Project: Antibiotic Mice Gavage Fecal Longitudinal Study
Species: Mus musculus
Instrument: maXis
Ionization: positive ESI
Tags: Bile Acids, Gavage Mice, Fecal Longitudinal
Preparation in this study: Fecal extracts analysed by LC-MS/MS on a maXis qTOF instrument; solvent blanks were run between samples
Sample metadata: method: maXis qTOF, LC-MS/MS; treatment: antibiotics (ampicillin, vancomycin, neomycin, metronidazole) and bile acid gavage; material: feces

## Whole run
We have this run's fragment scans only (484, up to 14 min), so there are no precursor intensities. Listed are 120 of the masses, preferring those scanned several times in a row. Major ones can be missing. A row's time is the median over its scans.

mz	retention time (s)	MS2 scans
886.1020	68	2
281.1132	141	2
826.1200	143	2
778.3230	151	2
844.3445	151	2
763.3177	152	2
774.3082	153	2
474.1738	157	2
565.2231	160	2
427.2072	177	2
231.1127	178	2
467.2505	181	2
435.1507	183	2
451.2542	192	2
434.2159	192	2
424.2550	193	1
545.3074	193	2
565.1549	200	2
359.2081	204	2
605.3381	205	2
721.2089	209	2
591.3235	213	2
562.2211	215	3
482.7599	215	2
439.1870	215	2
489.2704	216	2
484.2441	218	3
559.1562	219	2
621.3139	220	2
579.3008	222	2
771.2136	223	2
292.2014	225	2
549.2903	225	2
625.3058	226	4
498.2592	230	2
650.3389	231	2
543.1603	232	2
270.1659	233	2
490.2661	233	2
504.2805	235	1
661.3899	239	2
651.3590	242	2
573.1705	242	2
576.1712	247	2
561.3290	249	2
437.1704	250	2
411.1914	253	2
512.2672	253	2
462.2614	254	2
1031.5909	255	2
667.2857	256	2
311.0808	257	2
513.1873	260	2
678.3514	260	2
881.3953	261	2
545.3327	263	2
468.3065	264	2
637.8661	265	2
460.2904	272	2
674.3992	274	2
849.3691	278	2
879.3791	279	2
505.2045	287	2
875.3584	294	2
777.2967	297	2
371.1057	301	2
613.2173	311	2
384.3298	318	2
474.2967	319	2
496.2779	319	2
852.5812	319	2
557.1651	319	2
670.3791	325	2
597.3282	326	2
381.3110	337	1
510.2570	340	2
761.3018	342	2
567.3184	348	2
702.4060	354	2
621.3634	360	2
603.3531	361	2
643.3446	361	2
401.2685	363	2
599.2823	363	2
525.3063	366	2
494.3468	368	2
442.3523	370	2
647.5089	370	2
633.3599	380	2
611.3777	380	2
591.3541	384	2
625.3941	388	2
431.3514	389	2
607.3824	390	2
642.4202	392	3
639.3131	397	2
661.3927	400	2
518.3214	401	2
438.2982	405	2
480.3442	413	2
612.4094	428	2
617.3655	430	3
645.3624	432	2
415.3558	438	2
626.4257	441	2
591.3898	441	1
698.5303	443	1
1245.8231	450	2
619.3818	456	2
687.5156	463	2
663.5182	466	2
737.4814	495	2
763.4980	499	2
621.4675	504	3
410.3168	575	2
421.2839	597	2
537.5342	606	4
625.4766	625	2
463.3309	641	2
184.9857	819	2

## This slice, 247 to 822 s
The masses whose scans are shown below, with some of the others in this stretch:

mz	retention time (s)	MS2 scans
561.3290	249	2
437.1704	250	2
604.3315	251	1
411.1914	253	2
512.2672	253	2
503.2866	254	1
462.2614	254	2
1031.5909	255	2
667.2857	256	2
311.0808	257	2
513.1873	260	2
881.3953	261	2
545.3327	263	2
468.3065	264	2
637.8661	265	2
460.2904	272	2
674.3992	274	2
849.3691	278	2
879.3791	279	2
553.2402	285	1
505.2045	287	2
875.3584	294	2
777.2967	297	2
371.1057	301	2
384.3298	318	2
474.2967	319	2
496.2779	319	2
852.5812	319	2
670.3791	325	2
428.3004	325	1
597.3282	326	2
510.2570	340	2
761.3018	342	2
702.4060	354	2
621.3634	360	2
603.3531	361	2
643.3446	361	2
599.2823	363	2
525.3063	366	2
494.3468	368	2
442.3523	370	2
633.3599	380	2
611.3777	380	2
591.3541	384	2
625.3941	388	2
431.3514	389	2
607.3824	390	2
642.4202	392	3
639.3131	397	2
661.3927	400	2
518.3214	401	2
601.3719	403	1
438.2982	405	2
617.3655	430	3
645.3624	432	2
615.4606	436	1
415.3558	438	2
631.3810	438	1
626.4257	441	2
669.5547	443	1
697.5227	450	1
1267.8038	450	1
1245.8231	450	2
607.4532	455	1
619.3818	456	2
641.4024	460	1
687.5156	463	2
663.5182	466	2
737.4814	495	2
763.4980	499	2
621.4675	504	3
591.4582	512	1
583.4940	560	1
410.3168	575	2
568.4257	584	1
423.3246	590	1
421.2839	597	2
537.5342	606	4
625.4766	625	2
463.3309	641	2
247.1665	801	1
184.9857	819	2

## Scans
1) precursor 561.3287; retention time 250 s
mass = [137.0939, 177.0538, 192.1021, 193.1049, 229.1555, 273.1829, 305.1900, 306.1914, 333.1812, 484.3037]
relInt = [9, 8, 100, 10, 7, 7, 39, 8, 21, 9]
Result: C29H45N4O7+; most likely C29H44N4O7 as [M+H]+. No structure assigned. A better scan would help confirm this.
Peaks: 333.1812: C18H25N2O4+; 305.1900: C22H25O+; 229.1555: C11H21N2O3+; 192.1021: C11H14NO2+; 177.0538: C10H9O3+

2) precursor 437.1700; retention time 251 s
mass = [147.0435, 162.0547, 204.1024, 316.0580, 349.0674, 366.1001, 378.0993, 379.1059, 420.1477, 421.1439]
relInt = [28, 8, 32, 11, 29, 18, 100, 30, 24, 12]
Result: Tentative composition C24H25N2O6+. This spectrum alone may not be enough to confirm it.

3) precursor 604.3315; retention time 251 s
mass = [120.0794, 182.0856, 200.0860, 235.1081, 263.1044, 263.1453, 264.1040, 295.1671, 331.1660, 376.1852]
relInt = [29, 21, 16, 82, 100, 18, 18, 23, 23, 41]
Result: C30H46N5O8+; most likely C30H45N5O8 as [M+H]+. No structure assigned.
Peaks: 376.1852: C19H26N3O5+; 331.1660: C18H23N2O4+; 235.1081: C12H15N2O3+; 200.0860: C4H14N3O6+

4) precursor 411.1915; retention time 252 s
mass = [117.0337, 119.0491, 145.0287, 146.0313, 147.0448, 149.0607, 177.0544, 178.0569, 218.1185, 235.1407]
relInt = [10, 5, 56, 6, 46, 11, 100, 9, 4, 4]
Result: Likely COc1cc(C=CC(=O)NCCCCNC(=O)C=Cc2ccc(O)cc2)ccc1O (C23H26N2O5, [M+H]+). Likely class: Cinnamic acids and derivatives.
Chance of each structure for C23H26N2O5 [M+H]+: COc1cc(C=CC(=O)NCCCCNC(=O)C=Cc2ccc(O)cc2)ccc1O 0.70; Coumaroyl feruloylputrescine, COc1cc(C=CC(=O)N(CCCCN)C(=O)C=Cc2ccc(O)cc2)ccc1O 0.04; something else 0.26
Peaks: 177.0544: C10H9O3+ feruloyl acylium; 145.0287: C9H5O2+; 119.0491: C8H7O+; 117.0337: C8H5O+

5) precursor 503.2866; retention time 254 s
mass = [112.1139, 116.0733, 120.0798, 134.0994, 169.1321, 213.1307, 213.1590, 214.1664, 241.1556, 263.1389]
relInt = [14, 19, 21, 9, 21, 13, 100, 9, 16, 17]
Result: C26H39N4O6+; most likely C26H38N4O6 as [M+H]+. No structure assigned.
Peaks: 263.1389: C14H19N2O3+; 241.1556: C12H21N2O3+; 213.1590: C11H21N2O2+; 169.1321: C9H17N2O+; 120.0798: C8H10N+

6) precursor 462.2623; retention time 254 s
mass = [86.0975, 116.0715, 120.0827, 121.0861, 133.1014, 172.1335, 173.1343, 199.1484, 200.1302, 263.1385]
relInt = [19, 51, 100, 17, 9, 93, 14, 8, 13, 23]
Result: Tentative composition C24H36N3O6+.

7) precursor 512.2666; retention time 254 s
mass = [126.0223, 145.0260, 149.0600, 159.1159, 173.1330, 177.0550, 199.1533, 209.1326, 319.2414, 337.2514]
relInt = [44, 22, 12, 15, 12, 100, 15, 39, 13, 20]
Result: C26H42NO7S+; most likely C26H41NO7S as [M+H]+. No structure assigned. A better scan would help confirm this.
Peaks: 337.2514: C24H33O+; 319.2414: C24H31+; 209.1326: C16H17+; 177.0550: C10H9O3+; 173.1330: C13H17+; 159.1159: C12H15+; 149.0600: C9H9O2+; 126.0223: C2H8NO3S+

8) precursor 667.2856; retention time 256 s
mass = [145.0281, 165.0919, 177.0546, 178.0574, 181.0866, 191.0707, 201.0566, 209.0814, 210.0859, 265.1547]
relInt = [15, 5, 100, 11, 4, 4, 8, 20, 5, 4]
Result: Tentative composition C35H43N2O11+.
Peaks: 265.1547: C14H21N2O3+; 209.0814: C11H13O4+; 191.0707: C11H11O3+; 177.0546: C10H9O3+; 145.0281: C9H5O2+

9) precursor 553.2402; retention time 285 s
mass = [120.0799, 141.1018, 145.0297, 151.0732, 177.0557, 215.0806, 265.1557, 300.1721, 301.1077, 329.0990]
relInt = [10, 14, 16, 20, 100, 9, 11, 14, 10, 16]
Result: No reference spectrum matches. Formula: undetermined. Low-mass fragments fit 120.0799 C8H10N+.

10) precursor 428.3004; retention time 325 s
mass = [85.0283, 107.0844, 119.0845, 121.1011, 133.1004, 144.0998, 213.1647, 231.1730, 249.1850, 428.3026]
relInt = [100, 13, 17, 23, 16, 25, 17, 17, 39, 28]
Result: Composition C23H42NO6+; not identified further. Likely class: Fatty Acyls.
Peaks: 428.3026: C23H42NO6+ precursor; 249.1850: C16H25O2+; 231.1730: C16H23O+; 133.1004: C10H13+; 121.1011: C9H13+; 119.0845: C9H11+; 107.0844: C8H11+; 85.0283: C4H5O2+

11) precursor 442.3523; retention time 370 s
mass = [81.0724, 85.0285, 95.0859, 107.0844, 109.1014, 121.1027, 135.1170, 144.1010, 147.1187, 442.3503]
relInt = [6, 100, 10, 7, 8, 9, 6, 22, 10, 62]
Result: Fragments are those of a acylcarnitine. Mass fits CAR 18:1;O, C25H47NO5, as [M+H]+. The places of the oxygens and of any double bond are not determined.
Peaks: 442.3503: C25H48NO5+ precursor; 144.1010: C7H14NO2+; 135.1170: C10H15+; 109.1014: C8H13+; 107.0844: C8H11+; 95.0859: C7H11+; 85.0285: C4H5O2+

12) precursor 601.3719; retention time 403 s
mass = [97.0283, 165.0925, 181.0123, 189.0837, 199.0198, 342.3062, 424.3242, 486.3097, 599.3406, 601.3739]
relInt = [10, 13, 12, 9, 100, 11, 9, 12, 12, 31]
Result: Tentative composition C33H54NaO8+. A better scan would help confirm this.
Peaks: 601.3739: C33H54NaO8+ precursor; 199.0198: C6H8NaO6+; 181.0123: C8H5O5+; 97.0283: C5H5O2+

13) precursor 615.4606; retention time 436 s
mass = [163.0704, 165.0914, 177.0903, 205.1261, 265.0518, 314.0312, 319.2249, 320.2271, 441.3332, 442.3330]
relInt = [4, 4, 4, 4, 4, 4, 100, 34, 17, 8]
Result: Tentative composition C36H64NaO6+. A better scan would help confirm this.
Peaks: 441.3332: C27H46NaO3+; 165.0914: C10H13O2+

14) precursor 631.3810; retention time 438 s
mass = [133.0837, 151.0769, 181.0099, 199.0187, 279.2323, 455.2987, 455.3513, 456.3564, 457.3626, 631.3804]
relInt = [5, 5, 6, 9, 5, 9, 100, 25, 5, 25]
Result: C34H56NaO9+; most likely C34H56O9 as [M+Na]+. No structure assigned.
Peaks: 631.3804: C34H56NaO9+ precursor; 279.2323: C18H31O2+; 181.0099: C6H6NaO5+

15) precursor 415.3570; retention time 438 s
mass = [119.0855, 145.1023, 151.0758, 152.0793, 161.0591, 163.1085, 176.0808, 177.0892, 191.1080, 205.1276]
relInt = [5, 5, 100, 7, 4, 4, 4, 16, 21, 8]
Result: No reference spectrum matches. Tentative formulas, best first: C28H47O2+, score 0.43. Low-mass fragments fit 151.0758 C9H11O2+.

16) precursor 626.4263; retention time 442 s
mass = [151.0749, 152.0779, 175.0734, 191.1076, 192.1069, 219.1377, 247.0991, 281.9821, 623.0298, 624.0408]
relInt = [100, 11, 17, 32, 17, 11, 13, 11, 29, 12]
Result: Appears at about the same time as scan 14, and the two masses fit one molecule, C34H56O9, as [M+Na]+ there and [M+NH4]+ here. So this ion is probably C34H60NO9+.

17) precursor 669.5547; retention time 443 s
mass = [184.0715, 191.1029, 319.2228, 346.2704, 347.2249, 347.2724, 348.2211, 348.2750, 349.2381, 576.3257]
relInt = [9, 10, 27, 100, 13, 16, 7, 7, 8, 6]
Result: Tentative composition C40H74N2NaO4+. A better scan would help confirm this.
Peaks: 349.2381: C21H33O4+; 346.2704: C20H37NNaO2+; 319.2228: C18H32NaO3+

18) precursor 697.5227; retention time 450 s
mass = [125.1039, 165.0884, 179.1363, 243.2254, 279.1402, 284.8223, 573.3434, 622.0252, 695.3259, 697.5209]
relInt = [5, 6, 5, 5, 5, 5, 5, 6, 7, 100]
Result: Tentative composition C37H75N2NaO6P+. This ion alone may not settle the call.

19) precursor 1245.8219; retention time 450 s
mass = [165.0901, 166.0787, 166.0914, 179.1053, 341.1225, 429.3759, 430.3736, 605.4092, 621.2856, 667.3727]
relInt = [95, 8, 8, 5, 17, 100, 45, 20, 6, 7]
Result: Tentative composition C70H117O18+. This ion alone may not settle the call.

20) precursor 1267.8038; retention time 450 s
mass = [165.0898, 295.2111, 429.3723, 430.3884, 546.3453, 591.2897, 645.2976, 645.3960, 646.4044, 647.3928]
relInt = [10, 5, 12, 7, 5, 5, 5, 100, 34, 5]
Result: Tentative composition C70H116NaO18+. Some main peaks are unassigned, so the spectrum may be mixed.

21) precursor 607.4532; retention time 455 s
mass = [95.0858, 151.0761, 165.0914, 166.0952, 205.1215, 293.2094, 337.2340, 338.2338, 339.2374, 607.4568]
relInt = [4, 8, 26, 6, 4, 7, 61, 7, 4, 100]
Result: Tentative composition C34H64NaO7+.
Peaks: 607.4568: C34H64NaO7+ precursor; 337.2340: C18H34NaO4+; 205.1215: C13H17O2+; 165.0914: C10H13O2+; 95.0858: C7H11+

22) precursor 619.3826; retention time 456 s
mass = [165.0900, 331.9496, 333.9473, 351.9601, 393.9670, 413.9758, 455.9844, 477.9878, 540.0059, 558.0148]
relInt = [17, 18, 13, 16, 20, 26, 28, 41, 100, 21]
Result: Tentative composition C35H55O9+. Some main peaks are unassigned, so the spectrum may be mixed.

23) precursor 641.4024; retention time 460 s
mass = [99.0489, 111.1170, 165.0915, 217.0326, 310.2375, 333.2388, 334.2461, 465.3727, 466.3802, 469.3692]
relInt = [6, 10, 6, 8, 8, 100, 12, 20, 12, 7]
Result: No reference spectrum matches. Formula: undetermined. Mass differences fit C6H8O6 to 465.3727. Low-mass fragments fit 165.0915 C10H13O2+, 111.1170 C8H15+.

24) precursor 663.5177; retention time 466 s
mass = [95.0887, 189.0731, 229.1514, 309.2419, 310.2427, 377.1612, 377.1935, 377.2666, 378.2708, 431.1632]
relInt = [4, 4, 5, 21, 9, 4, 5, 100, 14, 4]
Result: Tentative composition C38H72NaO7+.
Peaks: 377.2666: C21H38NaO4+; 309.2419: C19H33O3+; 189.0731: C6H14NaO5+

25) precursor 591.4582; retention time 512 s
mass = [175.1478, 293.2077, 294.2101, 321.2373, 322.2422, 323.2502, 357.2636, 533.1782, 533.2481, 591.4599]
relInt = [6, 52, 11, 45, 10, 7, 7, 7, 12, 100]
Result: Tentative composition C34H64NaO6+. A better scan would help confirm this.
Peaks: 591.4599: C34H64NaO6+ precursor; 357.2636: C20H37O5+; 321.2373: C18H34NaO3+; 293.2077: C16H30NaO3+; 175.1478: C13H19+

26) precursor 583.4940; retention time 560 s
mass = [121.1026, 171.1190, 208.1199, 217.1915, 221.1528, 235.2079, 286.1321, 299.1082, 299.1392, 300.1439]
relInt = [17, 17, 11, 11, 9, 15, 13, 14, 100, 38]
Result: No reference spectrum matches. Formula: undetermined.

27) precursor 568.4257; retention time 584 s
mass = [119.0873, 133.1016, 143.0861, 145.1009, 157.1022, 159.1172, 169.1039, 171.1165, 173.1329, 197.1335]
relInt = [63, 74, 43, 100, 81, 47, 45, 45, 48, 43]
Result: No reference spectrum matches. Formula: undetermined. Low-mass fragments fit 173.1329 C13H17+, 171.1165 C13H15+, 159.1172 C12H15+, 145.1009 C11H13+, 143.0861 C11H11+, 133.1016 C10H13+.

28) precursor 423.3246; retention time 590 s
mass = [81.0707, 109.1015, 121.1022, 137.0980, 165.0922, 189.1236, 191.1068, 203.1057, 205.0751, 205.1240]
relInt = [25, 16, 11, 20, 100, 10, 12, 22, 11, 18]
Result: Tentative composition C29H43O2+.

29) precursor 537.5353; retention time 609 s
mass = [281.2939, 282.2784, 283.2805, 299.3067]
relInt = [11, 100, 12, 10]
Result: Tentatively N-[2-(hexadecanoylamino)ethyl]hexadecanamide, CCCCCCCCCCCCCCCC(=O)NCCNC(=O)CCCCCCCCCCCCCCC or a related isomer (C34H68N2O2, [M+H]+). Likely class: Fatty Acyls.
Peaks: 299.3067: C18H39N2O+; 282.2784: C18H36NO+; 281.2939: C18H37N2+

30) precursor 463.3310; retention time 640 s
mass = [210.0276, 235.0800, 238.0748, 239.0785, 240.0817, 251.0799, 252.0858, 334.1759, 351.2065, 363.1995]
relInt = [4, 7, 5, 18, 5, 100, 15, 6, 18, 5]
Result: C30H43N2O2+; most likely C30H42N2O2 as [M+H]+. No structure assigned. Likely class: Anthracenes. A better scan would help confirm this.
Chance of each structure for C30H42N2O2 [M+H]+: 1,4-bis(2-ethylhexylamino)anthracene-9,10-dione, CCCCC(CC)CNc1ccc(NCC(CC)CCCC)c2c1C(=O)c1ccccc1C2=O 0.15; 1,4-bis(octylamino)anthracene-9,10-dione, CCCCCCCCNc1ccc(NCCCCCCCC)c2c1C(=O)c1ccccc1C2=O 0.12; something else 0.73
Peaks: 351.2065: C22H27N2O2+; 251.0799: C15H11N2O2+

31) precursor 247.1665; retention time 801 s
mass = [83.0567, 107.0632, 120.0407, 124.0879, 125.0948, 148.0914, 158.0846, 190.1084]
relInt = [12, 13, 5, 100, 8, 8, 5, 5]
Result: Tentative composition C12H19N6+. A better scan would help confirm this.

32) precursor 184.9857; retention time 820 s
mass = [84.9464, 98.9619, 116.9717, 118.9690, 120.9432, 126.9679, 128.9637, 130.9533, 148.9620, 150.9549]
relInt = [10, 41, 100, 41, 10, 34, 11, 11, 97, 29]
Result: Likely inorganic or metal-containing ion.

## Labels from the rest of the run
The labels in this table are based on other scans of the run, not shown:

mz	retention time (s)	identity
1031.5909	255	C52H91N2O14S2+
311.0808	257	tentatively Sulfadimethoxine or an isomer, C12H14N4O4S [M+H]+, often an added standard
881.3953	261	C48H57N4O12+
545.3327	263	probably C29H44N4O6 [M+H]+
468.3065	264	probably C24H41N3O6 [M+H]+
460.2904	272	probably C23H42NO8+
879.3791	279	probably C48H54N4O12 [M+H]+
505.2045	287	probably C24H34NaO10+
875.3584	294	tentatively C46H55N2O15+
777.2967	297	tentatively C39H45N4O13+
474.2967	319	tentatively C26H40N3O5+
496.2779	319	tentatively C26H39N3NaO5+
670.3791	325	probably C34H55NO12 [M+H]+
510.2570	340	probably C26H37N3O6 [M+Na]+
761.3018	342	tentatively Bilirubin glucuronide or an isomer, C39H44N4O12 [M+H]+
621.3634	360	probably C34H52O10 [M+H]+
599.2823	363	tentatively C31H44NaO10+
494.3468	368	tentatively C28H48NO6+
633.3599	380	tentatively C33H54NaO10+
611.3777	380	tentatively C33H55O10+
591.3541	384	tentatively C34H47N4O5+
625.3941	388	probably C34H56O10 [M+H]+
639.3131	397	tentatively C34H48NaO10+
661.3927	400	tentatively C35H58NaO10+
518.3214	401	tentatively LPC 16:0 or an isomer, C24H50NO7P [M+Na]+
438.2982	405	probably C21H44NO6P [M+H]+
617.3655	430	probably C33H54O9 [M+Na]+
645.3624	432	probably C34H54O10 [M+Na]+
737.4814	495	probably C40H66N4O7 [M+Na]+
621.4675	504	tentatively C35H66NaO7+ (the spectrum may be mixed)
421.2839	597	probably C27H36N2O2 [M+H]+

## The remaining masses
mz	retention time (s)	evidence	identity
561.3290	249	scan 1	probably C29H44N4O7 [M+H]+
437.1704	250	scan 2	tentatively C24H25N2O6+
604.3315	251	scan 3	probably C30H45N5O8 [M+H]+
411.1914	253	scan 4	likely COc1cc(C=CC(=O)NCCCCNC(=O)C=Cc2ccc(O)cc2)ccc1O, C23H26N2O5 [M+H]+
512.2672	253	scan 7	probably C26H41NO7S [M+H]+
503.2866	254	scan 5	probably C26H38N4O6 [M+H]+
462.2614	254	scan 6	tentatively C24H36N3O6+
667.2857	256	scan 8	tentatively C35H43N2O11+
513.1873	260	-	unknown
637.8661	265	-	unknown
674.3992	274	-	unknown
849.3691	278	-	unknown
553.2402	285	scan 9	unknown
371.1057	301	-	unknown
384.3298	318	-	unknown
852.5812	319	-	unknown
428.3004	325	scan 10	C23H42NO6+
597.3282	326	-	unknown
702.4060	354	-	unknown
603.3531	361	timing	probably [M+H-H2O]+ of the molecule that gives 621.3634 (C34H52O10)
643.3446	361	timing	probably [M+Na]+ of the molecule that gives 621.3634 (C34H52O10)
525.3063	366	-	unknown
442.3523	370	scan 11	CAR 18:1;O, C25H47NO5 [M+H]+
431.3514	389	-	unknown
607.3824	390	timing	probably [M+H-H2O]+ of the molecule that gives 625.3941 (C34H56O10)
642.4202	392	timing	probably [M+NH4]+ of the molecule that gives 625.3941 (C34H56O10)
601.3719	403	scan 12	tentatively C33H54NaO8+
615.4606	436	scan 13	tentatively C36H64NaO6+
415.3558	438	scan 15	unknown
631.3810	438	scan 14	probably C34H56O9 [M+Na]+
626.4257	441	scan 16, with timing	probably [M+NH4]+ of the molecule that gives 631.3810 (C34H56O9)
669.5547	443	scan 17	tentatively C40H74N2NaO4+
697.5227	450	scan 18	tentatively C37H75N2NaO6P+
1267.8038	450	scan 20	tentatively C70H116NaO18+ (the spectrum may be mixed)
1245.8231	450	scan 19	tentatively C70H117O18+
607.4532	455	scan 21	tentatively C34H64NaO7+
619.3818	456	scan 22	tentatively C35H55O9+ (the spectrum may be mixed)
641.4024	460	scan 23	unknown
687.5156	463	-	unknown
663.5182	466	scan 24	tentatively C38H72NaO7+
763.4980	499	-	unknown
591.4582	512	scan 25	tentatively C34H64NaO6+
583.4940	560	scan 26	unknown
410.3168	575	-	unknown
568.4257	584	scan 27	unknown
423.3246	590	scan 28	tentatively C29H43O2+
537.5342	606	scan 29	tentatively N-[2-(hexadecanoylamino)ethyl]hexadecanamide or an isomer, C34H68N2O2 [M+H]+, usually a lab contaminant
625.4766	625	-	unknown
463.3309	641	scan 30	probably C30H42N2O2 [M+H]+
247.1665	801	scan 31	tentatively C12H19N6+
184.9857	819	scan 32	probably an inorganic or metal-containing ion

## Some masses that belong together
- At 360 s, 3 masses probably come from one molecule, C34H52O10: 621.3634 [M+H]+, 643.3446 [M+Na]+ and 603.3531 [M+H-H2O]+.
- At 388 s, 3 masses probably come from one molecule, C34H56O10: 625.3941 [M+H]+, 642.4202 [M+NH4]+ and 607.3824 [M+H-H2O]+.
- At 438 s, 2 masses probably come from one molecule, C34H56O9: 631.3810 [M+Na]+ and 626.4257 [M+NH4]+.